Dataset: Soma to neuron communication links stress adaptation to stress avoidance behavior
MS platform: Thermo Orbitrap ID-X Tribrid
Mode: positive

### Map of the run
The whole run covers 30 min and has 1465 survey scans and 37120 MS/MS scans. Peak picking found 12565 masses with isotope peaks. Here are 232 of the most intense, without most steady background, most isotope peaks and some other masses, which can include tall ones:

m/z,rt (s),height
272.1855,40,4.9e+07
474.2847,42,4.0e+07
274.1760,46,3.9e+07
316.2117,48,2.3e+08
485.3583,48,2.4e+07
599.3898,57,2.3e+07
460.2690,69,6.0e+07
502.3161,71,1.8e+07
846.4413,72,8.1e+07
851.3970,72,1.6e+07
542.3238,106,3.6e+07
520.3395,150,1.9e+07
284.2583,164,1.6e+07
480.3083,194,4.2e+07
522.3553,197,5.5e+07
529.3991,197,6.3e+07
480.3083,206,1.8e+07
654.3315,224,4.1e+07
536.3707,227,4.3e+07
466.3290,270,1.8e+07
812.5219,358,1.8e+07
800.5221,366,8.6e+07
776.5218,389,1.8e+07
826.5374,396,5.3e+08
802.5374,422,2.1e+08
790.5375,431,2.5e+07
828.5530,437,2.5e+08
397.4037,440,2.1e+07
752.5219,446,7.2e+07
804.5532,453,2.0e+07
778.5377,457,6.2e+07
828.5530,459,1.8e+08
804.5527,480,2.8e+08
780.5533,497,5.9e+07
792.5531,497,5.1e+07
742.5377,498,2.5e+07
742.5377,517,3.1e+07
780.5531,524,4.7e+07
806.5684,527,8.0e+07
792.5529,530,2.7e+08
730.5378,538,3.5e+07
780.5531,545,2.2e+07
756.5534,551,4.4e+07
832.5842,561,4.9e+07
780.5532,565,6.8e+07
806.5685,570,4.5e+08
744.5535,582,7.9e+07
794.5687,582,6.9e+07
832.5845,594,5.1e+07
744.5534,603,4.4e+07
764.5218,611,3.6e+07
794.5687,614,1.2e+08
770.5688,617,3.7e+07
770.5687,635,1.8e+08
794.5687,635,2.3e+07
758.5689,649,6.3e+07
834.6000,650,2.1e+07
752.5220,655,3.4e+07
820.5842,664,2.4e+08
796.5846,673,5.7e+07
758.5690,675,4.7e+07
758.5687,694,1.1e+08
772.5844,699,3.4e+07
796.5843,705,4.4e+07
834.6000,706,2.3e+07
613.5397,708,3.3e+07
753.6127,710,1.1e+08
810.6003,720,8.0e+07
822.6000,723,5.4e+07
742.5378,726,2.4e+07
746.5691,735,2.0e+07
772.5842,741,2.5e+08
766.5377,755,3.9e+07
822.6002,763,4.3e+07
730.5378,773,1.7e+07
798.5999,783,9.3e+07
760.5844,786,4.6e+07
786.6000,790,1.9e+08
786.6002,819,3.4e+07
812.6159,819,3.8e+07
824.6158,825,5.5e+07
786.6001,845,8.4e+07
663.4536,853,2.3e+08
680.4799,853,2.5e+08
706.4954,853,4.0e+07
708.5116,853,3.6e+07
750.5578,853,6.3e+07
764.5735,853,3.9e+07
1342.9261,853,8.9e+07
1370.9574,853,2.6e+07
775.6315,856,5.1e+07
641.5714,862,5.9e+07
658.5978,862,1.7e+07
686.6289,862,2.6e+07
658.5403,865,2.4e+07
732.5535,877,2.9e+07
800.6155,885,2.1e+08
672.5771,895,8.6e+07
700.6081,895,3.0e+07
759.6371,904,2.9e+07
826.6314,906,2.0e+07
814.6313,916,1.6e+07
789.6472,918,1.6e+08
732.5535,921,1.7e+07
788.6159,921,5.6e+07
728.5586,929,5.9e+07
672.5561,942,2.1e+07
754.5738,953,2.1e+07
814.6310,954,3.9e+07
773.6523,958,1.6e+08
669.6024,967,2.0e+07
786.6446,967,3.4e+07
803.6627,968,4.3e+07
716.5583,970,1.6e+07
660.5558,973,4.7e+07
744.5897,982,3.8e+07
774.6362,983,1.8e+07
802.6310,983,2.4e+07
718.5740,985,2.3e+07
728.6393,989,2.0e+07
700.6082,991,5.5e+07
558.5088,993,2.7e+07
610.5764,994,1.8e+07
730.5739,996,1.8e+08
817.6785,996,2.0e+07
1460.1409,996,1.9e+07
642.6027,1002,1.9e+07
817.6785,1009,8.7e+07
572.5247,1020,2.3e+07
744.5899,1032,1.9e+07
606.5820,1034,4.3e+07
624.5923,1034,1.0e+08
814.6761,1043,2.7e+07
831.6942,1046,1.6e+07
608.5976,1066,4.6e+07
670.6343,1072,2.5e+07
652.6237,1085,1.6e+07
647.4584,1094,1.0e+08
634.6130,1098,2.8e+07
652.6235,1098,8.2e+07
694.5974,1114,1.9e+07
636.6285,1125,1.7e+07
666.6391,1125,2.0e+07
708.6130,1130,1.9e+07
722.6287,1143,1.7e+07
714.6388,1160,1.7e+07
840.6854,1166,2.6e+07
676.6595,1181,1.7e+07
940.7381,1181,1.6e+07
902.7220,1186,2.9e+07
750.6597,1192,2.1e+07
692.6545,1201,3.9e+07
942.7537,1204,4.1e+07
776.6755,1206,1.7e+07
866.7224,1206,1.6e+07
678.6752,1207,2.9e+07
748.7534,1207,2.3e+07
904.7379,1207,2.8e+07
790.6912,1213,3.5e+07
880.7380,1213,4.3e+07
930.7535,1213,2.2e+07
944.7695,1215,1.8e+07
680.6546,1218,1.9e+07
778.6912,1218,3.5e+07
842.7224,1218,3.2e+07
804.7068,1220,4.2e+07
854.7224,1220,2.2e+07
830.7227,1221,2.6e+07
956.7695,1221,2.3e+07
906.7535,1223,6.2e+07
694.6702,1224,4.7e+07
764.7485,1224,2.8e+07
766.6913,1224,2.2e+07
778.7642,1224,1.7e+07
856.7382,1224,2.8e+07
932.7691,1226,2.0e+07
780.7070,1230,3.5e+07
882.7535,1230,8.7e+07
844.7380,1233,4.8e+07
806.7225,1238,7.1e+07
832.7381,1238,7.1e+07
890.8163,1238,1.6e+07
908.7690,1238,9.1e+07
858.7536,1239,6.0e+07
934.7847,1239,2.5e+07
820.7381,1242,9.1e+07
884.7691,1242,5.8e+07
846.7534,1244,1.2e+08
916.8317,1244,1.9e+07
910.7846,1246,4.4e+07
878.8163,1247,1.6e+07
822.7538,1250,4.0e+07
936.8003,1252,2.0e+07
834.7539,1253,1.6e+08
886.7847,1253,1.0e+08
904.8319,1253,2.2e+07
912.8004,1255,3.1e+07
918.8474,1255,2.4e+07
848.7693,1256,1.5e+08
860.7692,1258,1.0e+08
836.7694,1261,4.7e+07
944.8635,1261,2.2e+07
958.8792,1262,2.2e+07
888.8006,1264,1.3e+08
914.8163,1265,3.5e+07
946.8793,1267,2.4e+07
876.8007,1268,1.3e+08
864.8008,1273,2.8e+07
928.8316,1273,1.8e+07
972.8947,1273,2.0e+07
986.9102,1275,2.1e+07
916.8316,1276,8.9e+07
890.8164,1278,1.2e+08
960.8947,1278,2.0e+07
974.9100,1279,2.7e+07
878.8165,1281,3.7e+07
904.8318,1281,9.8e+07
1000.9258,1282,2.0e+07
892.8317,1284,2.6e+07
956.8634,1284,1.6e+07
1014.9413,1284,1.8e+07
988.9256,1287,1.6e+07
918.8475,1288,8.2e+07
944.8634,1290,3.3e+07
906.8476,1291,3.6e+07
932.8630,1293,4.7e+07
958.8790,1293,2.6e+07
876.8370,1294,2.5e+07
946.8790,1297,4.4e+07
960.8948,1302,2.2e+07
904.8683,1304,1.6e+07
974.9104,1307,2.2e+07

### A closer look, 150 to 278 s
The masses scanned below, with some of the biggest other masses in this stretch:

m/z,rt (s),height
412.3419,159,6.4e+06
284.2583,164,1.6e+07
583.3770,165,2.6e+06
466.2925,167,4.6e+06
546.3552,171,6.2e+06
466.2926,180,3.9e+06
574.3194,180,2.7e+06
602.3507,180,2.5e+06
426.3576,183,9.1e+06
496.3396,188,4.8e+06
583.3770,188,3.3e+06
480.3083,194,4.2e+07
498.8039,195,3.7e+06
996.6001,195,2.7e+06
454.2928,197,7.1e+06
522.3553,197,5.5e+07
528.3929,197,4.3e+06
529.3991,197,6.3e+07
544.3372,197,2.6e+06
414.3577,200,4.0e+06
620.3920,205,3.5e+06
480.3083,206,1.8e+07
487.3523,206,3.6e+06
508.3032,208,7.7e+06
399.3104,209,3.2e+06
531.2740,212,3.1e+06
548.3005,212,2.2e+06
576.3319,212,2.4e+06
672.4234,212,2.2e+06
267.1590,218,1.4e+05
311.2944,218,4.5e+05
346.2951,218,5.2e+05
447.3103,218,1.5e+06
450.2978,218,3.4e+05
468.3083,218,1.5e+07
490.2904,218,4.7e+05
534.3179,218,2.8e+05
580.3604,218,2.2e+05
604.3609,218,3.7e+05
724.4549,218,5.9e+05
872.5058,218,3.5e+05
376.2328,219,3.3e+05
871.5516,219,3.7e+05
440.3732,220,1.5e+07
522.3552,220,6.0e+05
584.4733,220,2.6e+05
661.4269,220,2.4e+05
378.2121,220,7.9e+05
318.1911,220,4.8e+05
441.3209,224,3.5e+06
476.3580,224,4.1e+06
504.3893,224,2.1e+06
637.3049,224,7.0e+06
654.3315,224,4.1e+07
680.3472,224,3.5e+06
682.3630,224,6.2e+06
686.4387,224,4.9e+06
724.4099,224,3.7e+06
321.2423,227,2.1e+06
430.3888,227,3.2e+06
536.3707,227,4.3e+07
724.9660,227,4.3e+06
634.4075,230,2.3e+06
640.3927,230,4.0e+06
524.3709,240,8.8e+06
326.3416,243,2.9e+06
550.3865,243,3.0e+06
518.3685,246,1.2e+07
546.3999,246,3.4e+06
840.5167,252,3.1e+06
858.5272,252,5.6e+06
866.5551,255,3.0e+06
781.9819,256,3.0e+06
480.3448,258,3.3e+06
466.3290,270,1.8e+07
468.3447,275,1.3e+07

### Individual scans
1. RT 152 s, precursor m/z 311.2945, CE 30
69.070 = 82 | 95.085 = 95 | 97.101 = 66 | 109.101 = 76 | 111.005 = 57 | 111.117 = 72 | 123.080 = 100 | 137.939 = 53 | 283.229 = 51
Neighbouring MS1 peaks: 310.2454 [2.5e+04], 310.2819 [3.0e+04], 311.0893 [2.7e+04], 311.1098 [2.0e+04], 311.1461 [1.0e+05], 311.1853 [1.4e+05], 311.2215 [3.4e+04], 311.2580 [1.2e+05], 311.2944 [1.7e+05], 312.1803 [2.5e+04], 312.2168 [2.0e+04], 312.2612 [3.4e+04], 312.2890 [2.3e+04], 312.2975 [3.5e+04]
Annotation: Likely formula C20H38O2 ([M+H]+, ion C20H39O2+). The spectrum may be mixed.
Fragment ions: 123.080 = C8H11O+ | 111.117 = C8H15+ | 109.101 = C8H13+ | 97.101 = C7H13+ | 95.085 = C7H11+ | 69.070 = C5H9+
Possible structures for C20H38O2 [M+H]+ (probability): oleyl acetate, CCCCCCCCC=CCCCCCCCCOC(C)=O 0.44 | not listed 0.56

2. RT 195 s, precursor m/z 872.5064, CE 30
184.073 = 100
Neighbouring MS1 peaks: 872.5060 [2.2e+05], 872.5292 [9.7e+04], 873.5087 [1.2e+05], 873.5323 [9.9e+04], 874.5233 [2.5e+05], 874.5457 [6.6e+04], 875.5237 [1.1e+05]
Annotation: Ion formula probably C46H76NNaO11P+. This ion alone may not settle the call.

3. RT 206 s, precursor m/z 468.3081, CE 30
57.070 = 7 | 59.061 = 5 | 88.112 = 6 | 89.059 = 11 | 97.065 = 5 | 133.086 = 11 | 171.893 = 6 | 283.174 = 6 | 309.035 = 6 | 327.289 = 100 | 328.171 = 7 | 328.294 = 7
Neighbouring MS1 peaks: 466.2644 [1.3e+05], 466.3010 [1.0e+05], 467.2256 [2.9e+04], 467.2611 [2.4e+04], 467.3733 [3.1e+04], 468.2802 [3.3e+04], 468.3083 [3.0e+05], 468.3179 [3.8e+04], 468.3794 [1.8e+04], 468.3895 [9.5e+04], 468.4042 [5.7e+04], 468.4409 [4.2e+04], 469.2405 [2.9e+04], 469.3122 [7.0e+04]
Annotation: Level 3: LPE 17:0 | C22H46NO7P | [M+H]+. Branching and the place of the chain on the backbone are not determined.
Fragment ions: 327.289 = C20H39O3+ | 133.086 = C6H13O3+ | 97.065 = C6H9O+ | 89.059 = C4H9O2+ | 88.112 = C5H14N+ | 57.070 = C4H9+

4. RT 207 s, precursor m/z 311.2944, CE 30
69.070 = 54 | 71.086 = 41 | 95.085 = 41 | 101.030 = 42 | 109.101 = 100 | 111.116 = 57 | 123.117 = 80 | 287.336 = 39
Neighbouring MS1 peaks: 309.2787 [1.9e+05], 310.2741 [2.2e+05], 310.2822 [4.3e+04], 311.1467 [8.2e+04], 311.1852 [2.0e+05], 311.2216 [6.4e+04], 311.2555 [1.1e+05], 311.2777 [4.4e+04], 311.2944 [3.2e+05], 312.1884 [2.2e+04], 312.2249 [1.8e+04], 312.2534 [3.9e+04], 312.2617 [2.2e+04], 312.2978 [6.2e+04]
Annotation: The ion is C20H39O2+.
Fragment ions: 123.117 = C9H15+ | 111.116 = C8H15+ | 109.101 = C8H13+ | 95.085 = C7H11+ | 71.086 = C5H11+ | 69.070 = C5H9+

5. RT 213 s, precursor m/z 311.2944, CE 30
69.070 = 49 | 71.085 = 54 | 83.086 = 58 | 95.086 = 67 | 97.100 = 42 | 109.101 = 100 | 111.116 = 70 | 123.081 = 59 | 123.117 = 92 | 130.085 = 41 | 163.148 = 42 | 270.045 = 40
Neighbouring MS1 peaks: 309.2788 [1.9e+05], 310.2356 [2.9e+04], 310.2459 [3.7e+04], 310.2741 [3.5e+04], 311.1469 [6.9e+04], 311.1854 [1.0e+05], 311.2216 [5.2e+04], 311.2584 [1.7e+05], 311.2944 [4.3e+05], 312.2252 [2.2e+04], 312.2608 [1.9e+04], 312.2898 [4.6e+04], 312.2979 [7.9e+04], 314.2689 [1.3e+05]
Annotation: The ion is C20H39O2+.
Fragment ions: 163.148 = C12H19+ | 123.117 = C9H15+ | 123.081 = C8H11O+ | 111.116 = C8H15+ | 109.101 = C8H13+ | 97.100 = C7H13+ | 95.086 = C7H11+ | 83.086 = C6H11+ | 71.085 = C5H11+ | 69.070 = C5H9+

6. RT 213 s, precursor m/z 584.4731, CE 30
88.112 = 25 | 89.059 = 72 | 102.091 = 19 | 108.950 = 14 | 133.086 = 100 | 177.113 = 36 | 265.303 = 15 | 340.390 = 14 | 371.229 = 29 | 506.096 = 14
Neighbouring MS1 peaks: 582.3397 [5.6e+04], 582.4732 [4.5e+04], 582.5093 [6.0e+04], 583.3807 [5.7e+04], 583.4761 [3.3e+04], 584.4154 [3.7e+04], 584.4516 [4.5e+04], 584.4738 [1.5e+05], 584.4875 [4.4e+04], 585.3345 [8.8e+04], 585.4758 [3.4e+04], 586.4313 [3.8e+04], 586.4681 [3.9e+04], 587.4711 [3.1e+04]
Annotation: The ion is C30H66NO9+. Likely class: Organooxygen compounds.
Fragment ions: 177.113 = C8H17O4+ | 133.086 = C6H13O3+ | 89.059 = C4H9O2+

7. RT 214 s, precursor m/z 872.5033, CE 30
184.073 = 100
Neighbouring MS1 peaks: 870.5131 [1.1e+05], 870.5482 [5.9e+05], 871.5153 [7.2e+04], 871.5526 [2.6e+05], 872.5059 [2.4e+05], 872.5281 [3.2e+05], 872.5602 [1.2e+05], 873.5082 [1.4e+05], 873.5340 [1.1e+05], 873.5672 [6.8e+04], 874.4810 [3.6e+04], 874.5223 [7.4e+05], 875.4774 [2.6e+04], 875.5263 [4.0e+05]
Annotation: Ion formula probably C46H76NNaO11P+. This ion alone may not settle the call. The spectrum may be mixed.

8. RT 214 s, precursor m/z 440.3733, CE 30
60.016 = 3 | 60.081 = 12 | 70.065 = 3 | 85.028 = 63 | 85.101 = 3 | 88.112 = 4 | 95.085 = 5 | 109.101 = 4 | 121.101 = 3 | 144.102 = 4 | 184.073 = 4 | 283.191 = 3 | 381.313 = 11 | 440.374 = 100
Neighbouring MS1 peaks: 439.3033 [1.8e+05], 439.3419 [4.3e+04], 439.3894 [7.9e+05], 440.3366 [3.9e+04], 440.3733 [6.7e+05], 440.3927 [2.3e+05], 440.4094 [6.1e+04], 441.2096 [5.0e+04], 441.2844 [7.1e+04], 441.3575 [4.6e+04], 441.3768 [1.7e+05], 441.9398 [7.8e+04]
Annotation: The ion is C26H50NO4+. Likely class: Fatty Acyls.
Fragment ions: 440.374 = precursor | 144.102 = C7H14NO2+ | 121.101 = C9H13+ | 109.101 = C8H13+ | 95.085 = C7H11+ | 88.112 = C5H14N+ | 85.101 = C6H13+ | 85.028 = C4H5O2+ | 70.065 = C4H8N+ | 60.081 = C3H10N+

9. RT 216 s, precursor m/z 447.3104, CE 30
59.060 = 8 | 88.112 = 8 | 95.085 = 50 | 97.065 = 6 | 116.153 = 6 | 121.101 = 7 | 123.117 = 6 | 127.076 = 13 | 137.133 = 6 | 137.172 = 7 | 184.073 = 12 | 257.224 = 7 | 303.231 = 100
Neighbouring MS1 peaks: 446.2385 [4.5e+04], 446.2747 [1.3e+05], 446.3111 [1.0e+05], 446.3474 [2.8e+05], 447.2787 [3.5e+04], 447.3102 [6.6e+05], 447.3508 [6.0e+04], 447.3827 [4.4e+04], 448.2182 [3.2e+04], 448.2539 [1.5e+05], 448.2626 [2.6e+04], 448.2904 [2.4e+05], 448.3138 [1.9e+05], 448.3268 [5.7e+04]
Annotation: Ion formula probably C27H43O5+.
Fragment ions: 303.231 = C20H31O2+ | 137.133 = C10H17+ | 127.076 = C7H11O2+ | 123.117 = C9H15+ | 121.101 = C9H13+ | 97.065 = C6H9O+ | 95.085 = C7H11+
Possible structures for C27H42O5 [M+H]+ (probability): CC(C)=CCCC(C)C1CCC(C)c2c1cc(C)c(OC1OC(C)C(O)C(O)C1C)c2O 0.08 | CC(C)CCCC(C)C1CCC2C(=CC(=O)OC3(C)CCC(O)CC3=O)C(=O)CCC21C 0.04 | not listed 0.88

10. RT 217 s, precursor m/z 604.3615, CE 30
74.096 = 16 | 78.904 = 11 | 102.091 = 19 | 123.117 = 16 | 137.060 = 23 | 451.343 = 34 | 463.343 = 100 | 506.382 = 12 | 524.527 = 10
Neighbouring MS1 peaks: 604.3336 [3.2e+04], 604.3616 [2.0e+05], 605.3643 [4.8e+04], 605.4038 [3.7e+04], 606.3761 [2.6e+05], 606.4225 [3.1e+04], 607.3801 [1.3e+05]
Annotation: Neutral losses: C2H8NO4P to 463.343. By mass alone: 137.060 C8H9O2+, 123.117 C9H15+, 102.091 C5H12NO+, 74.096 C4H12N+.

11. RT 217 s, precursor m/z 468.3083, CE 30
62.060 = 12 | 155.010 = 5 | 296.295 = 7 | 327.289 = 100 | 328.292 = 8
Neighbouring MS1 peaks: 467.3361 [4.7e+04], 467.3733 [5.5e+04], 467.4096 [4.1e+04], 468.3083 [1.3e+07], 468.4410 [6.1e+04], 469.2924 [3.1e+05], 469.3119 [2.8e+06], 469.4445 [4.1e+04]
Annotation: Level 3: LPE 17:0 | C22H46NO7P | [M+H]+. The spectrum gives chain length, not branching or attachment site.
Fragment ions: 327.289 = C20H39O3+ | 296.295 = C19H38NO+ | 155.010 = C3H8O5P+ | 62.060 = C2H8NO+

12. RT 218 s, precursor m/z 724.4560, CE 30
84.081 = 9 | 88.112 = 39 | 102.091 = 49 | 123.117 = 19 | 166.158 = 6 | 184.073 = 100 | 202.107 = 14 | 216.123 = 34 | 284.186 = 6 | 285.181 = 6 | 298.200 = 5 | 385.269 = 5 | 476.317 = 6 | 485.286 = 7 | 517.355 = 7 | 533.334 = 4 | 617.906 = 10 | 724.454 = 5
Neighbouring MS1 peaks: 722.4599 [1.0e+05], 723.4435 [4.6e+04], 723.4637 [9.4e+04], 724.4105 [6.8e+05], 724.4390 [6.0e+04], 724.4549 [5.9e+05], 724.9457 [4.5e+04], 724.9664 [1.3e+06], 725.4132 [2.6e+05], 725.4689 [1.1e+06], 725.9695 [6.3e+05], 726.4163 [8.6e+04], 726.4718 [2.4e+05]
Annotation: By mass alone: 166.158 C11H20N+, 123.117 C9H15+, 102.091 C5H12NO+, 88.112 C5H14N+, 84.081 C5H10N+. The spectrum may be mixed.

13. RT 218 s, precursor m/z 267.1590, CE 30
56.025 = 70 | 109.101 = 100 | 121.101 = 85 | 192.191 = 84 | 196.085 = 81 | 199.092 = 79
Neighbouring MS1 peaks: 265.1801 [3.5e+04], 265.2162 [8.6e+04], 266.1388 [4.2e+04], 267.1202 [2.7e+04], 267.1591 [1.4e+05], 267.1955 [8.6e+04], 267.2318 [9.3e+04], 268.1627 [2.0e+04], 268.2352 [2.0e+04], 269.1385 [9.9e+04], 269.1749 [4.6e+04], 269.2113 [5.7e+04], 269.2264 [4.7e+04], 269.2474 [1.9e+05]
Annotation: Ion formula probably C15H23O4+. The spectrum may be mixed.
Fragment ions: 121.101 = C9H13+ | 109.101 = C8H13+

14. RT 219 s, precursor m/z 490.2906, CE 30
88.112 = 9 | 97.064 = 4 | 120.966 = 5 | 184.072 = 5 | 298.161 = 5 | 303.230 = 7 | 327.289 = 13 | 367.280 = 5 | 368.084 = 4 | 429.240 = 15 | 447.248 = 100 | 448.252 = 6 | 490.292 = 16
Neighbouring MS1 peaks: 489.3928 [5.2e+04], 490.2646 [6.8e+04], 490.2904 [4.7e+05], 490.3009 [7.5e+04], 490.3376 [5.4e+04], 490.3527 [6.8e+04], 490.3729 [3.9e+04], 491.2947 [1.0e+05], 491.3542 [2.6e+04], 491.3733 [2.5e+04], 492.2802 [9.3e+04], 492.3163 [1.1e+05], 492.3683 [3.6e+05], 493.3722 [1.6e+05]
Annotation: This mass peaks at the same time as that of scan 3, and the two masses fit one molecule, C22H46NO7P, as [M+H]+ there and [M+Na]+ here. A weak lead: LPE 17:0, C22H46NO7P, [M+Na]+.
Fragment ions: 490.292 = precursor | 447.248 = C20H41NaO7P+ loss of C2H5N | 327.289 = C20H39O3+ | 303.230 = C20H31O2+ | 97.064 = C6H9O+ | 88.112 = C5H14N+

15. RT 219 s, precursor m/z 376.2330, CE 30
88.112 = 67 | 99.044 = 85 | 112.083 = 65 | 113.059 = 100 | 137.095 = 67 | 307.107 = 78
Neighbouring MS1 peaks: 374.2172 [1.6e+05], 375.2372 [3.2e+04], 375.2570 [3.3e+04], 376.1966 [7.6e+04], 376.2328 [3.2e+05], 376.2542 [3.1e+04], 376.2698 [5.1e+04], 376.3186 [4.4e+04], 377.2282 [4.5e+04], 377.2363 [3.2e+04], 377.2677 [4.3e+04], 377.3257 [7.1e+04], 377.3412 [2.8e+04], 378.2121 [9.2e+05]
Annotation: Ion formula probably C18H34NO7+. This scan alone may not settle the call.
Fragment ions: 137.095 = C9H13O+ | 113.059 = C6H9O2+ | 99.044 = C5H7O2+ | 88.112 = C5H14N+

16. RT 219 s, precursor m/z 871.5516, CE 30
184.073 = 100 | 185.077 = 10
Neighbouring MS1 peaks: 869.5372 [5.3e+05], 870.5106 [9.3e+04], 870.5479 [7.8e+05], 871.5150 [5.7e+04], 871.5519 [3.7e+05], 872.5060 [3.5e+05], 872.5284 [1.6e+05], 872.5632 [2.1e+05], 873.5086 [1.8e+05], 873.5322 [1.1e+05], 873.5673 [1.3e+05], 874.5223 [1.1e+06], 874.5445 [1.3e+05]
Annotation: Ion formula probably C46H81NO12P+. What was isolated is the M+1 isotope of that ion.

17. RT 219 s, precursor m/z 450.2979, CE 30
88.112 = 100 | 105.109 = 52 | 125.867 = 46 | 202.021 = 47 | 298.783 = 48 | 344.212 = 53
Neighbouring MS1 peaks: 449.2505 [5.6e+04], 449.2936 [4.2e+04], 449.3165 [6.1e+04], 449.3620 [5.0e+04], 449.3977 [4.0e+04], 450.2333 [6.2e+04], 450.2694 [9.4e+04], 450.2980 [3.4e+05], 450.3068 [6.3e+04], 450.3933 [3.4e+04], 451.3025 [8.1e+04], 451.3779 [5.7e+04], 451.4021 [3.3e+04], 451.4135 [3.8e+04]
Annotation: Ion formula probably C22H45NO6P+. This ion alone may not settle the call. Much of the strong signal is not assigned to this ion.

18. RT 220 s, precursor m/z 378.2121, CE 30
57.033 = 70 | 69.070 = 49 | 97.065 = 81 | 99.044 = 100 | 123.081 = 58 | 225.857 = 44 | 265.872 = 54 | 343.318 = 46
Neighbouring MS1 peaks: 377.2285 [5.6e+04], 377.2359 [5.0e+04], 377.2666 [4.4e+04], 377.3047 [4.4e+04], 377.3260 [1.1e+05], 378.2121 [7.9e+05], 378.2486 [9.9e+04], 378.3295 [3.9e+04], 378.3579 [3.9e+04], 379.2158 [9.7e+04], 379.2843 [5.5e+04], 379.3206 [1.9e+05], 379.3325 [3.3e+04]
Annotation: Likely formula C17H28O8 ([M+NH4]+, ion C17H32NO8+). This scan alone may not settle the call.
Fragment ions: 123.081 = C8H11O+ | 99.044 = C5H7O2+ | 97.065 = C6H9O+ | 69.070 = C5H9+ | 57.033 = C3H5O+
Possible structures for C17H28O8 [M+NH4]+ (probability): C(OCC(COCC1CO1)(COCC1CO1)COCC1CO1)C1CO1 0.34 | CCC(=O)OCC(COC(=O)CC)(COC(=O)CC)COC(=O)CC 0.05 | not listed 0.61

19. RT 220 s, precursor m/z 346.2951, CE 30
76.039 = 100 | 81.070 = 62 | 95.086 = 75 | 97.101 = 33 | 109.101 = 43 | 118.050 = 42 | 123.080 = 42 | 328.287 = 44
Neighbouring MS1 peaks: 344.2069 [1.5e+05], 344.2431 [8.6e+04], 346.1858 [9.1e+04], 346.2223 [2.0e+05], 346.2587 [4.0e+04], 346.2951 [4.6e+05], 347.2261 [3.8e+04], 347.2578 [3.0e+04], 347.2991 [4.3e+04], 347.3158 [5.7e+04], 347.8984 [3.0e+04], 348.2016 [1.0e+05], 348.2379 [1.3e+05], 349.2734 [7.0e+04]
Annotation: Likely formula C19H39NO4 ([M+H]+, ion C19H40NO4+).
Fragment ions: 123.080 = C8H11O+ | 118.050 = C4H8NO3+ | 109.101 = C8H13+ | 97.101 = C7H13+ | 95.086 = C7H11+ | 81.070 = C6H9+ | 76.039 = C2H6NO2+

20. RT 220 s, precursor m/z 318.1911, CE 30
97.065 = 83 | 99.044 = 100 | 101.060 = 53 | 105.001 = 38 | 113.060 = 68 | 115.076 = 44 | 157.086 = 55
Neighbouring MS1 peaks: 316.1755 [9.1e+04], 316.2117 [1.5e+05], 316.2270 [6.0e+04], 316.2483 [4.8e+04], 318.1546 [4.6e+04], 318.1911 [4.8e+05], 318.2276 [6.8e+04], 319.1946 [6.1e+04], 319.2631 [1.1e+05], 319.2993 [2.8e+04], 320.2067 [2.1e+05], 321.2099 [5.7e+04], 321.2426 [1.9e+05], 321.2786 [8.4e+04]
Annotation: Likely formula C15H24O6 ([M+NH4]+, ion C15H28NO6+).
Fragment ions: 157.086 = C8H13O3+ | 115.076 = C6H11O2+ | 113.060 = C6H9O2+ | 101.060 = C5H9O2+ | 99.044 = C5H7O2+ | 97.065 = C6H9O+

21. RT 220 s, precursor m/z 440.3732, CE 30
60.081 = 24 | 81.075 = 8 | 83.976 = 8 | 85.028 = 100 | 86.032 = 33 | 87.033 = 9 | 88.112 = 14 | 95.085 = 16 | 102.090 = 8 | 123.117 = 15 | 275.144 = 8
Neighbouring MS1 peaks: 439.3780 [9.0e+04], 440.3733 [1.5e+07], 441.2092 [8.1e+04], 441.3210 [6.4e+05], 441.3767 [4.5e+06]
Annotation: Ion formula probably C26H50NO4+. Likely class: Fatty Acyls.
Fragment ions: 123.117 = C9H15+ | 102.090 = C5H12NO+ | 95.085 = C7H11+ | 88.112 = C5H14N+ | 85.028 = C4H5O2+ | 60.081 = C3H10N+

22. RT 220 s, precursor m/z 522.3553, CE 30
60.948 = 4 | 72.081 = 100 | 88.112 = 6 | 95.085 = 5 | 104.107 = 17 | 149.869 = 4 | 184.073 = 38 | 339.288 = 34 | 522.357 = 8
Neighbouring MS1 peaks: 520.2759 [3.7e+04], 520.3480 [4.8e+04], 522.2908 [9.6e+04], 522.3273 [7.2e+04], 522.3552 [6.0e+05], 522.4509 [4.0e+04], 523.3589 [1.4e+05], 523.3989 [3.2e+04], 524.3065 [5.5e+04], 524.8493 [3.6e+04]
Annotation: Lipid: LPC 18:1 (C26H52NO7P, [M+H]+). Double-bond position and branching are not determined.
Fragment ions: 522.357 = precursor | 339.288 = C21H39O3+ | 184.073 = C5H15NO4P+ | 104.107 = C5H14NO+ | 95.085 = C7H11+ | 88.112 = C5H14N+ | 72.081 = C4H10N+

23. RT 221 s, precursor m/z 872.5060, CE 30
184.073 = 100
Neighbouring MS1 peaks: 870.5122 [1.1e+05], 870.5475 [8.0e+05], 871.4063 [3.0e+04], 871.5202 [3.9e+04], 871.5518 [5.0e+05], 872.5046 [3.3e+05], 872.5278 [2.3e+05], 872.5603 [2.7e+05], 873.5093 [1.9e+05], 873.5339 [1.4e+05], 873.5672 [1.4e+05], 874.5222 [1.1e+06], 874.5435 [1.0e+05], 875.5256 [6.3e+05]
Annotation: Ion formula probably C46H76NNaO11P+. This ion alone may not settle the call. The spectrum may be mixed.

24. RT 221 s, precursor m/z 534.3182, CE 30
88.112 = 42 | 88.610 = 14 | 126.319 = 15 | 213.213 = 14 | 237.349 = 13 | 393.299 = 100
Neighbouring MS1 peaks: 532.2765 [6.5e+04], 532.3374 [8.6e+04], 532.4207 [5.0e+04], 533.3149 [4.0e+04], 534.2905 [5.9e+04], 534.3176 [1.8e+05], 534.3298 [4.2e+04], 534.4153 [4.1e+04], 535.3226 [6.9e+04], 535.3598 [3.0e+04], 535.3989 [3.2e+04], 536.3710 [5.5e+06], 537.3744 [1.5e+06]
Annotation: Ion formula probably C26H49NO8P+.
Fragment ions: 393.299 = C24H41O4+ | 88.112 = C5H14N+

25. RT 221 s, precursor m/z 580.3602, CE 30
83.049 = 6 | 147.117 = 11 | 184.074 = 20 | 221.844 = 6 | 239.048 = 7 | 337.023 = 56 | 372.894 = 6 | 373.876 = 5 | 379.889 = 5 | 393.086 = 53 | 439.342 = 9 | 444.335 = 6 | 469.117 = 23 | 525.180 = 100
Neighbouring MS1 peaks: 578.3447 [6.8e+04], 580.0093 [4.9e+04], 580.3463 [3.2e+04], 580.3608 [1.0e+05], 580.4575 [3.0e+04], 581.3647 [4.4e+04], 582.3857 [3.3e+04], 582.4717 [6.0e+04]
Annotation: By mass alone: 147.117 C11H15+, 83.049 C5H7O+. The spectrum may be mixed.

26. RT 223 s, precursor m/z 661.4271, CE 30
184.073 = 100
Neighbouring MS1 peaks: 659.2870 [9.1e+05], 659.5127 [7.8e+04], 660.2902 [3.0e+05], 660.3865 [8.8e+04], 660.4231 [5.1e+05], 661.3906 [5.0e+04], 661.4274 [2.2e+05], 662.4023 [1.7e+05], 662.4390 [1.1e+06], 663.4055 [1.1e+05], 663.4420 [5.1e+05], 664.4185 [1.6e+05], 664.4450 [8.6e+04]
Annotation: A weak lead: PS 28:1, C34H64NO10P, [M+H-H2O]+. What was isolated is the M+1 isotope of that ion.

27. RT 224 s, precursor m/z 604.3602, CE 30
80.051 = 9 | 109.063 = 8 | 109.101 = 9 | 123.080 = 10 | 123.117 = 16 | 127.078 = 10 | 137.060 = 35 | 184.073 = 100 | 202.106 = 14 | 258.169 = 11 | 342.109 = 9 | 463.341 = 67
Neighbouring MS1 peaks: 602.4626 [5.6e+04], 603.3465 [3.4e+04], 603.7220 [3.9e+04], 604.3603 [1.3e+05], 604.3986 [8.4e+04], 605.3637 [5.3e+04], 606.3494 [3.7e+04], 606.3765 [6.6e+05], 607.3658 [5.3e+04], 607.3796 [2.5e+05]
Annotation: Ion formula probably C30H55NO9P+.
Fragment ions: 463.341 = C28H47O5+ | 258.169 = C13H24NO4+ | 184.073 = C5H15NO4P+ | 137.060 = C8H9O2+ | 123.117 = C9H15+ | 123.080 = C8H11O+ | 109.101 = C8H13+

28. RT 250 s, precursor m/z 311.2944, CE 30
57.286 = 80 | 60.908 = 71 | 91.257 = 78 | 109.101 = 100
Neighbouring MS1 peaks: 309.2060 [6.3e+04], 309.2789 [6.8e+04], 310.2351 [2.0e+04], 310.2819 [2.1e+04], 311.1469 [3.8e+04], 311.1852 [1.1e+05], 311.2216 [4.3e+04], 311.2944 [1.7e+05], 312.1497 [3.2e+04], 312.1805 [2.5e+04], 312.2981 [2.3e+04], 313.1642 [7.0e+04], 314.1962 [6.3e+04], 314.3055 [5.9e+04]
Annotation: Ion formula probably C20H39O2+. This scan alone may not settle the call. Much of the strong signal is not assigned to this ion. The spectrum may be mixed.

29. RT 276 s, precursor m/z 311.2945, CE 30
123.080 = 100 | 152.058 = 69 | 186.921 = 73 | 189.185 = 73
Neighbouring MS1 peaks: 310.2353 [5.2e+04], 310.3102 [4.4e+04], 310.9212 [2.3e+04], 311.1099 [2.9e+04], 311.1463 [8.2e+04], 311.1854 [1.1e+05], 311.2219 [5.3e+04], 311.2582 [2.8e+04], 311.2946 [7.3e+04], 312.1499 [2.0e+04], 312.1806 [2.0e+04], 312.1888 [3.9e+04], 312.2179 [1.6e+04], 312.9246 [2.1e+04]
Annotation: The ion is C20H39O2+.
Fragment ions: 189.185 = C11H25O2+ | 123.080 = C8H11O+
Possible structures for C20H38O2 [M+H]+ (probability): oleyl acetate, CCCCCCCCC=CCCCCCCCCOC(C)=O 0.14 | not listed 0.86

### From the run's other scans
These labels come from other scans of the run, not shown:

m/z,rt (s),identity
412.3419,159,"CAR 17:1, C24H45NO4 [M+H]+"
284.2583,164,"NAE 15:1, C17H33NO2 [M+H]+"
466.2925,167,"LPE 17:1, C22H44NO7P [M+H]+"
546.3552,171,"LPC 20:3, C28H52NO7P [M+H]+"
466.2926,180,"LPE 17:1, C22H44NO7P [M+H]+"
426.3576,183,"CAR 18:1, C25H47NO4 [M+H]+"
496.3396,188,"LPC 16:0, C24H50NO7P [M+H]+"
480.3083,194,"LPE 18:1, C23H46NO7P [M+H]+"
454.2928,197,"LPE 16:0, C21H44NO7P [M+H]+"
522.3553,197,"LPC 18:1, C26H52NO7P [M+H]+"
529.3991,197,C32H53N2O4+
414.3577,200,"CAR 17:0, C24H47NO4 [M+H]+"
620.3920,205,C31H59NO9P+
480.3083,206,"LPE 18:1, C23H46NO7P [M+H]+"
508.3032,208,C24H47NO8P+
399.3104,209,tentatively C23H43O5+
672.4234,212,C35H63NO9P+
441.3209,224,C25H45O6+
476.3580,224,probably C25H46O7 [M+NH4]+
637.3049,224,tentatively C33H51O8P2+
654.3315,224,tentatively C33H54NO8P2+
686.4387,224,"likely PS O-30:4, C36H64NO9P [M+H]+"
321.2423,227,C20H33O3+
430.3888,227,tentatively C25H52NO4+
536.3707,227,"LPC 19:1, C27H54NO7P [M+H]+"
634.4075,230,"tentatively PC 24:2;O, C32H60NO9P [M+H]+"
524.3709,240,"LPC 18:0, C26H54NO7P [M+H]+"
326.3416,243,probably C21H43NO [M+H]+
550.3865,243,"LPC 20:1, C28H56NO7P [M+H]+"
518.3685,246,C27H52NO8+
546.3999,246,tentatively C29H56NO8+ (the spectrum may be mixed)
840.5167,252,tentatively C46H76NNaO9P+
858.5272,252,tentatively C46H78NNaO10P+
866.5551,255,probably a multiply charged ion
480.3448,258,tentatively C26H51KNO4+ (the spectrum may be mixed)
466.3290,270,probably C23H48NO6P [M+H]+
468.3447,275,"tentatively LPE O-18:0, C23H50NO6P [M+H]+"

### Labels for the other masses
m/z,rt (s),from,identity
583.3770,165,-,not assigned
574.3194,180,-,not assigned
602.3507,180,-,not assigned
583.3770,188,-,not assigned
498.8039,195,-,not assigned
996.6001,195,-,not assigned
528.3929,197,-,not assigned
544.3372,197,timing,probably [M+Na]+ of the molecule that gives 522.3553 (LPC 18:1)
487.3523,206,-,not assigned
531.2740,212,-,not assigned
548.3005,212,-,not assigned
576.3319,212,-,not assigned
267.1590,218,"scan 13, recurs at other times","tentatively C15H23O4+ (the spectrum may be mixed) (perhaps background, or a peak's tail)"
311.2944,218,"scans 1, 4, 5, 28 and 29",probably C20H38O2 [M+H]+ (the spectrum may be mixed)
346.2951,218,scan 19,probably C19H39NO4 [M+H]+
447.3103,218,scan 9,tentatively C27H43O5+
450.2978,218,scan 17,tentatively C22H45NO6P+ (the spectrum may be mixed)
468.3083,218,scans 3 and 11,"LPE 17:0, C22H46NO7P [M+H]+"
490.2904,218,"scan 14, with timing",probably [M+Na]+ of the molecule that gives 468.3083 (LPE 17:0)
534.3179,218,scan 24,tentatively C26H49NO8P+
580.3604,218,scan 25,not assigned
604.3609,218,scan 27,tentatively C30H55NO9P+
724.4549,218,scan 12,not assigned
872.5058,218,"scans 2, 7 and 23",tentatively C46H76NNaO11P+
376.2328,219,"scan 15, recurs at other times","tentatively C18H34NO7+ (perhaps background, or a peak's tail)"
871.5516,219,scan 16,perhaps an isotope peak of C46H81NO12P+
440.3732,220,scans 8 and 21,C26H50NO4+
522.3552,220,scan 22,"LPC 18:1, C26H52NO7P [M+H]+"
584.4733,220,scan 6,C30H66NO9+
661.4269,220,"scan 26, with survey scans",probably an isotope peak of 660.4233
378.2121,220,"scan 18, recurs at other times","probably C17H28O8 [M+NH4]+ (perhaps background, or a peak's tail)"
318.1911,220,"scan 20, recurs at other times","probably C15H24O6 [M+NH4]+ (perhaps background, or a peak's tail)"
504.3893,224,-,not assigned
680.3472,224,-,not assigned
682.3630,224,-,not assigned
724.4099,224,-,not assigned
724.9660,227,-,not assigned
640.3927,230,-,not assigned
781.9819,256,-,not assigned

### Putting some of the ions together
- At 197 s, 2 masses probably come from one molecule, LPC 18:1 (C26H52NO7P): 522.3553 [M+H]+ and 544.3372 [M+Na]+.
- At 218 s, 2 masses probably come from one molecule, LPE 17:0 (C22H46NO7P): 468.3083 [M+H]+ and 490.2904 [M+Na]+.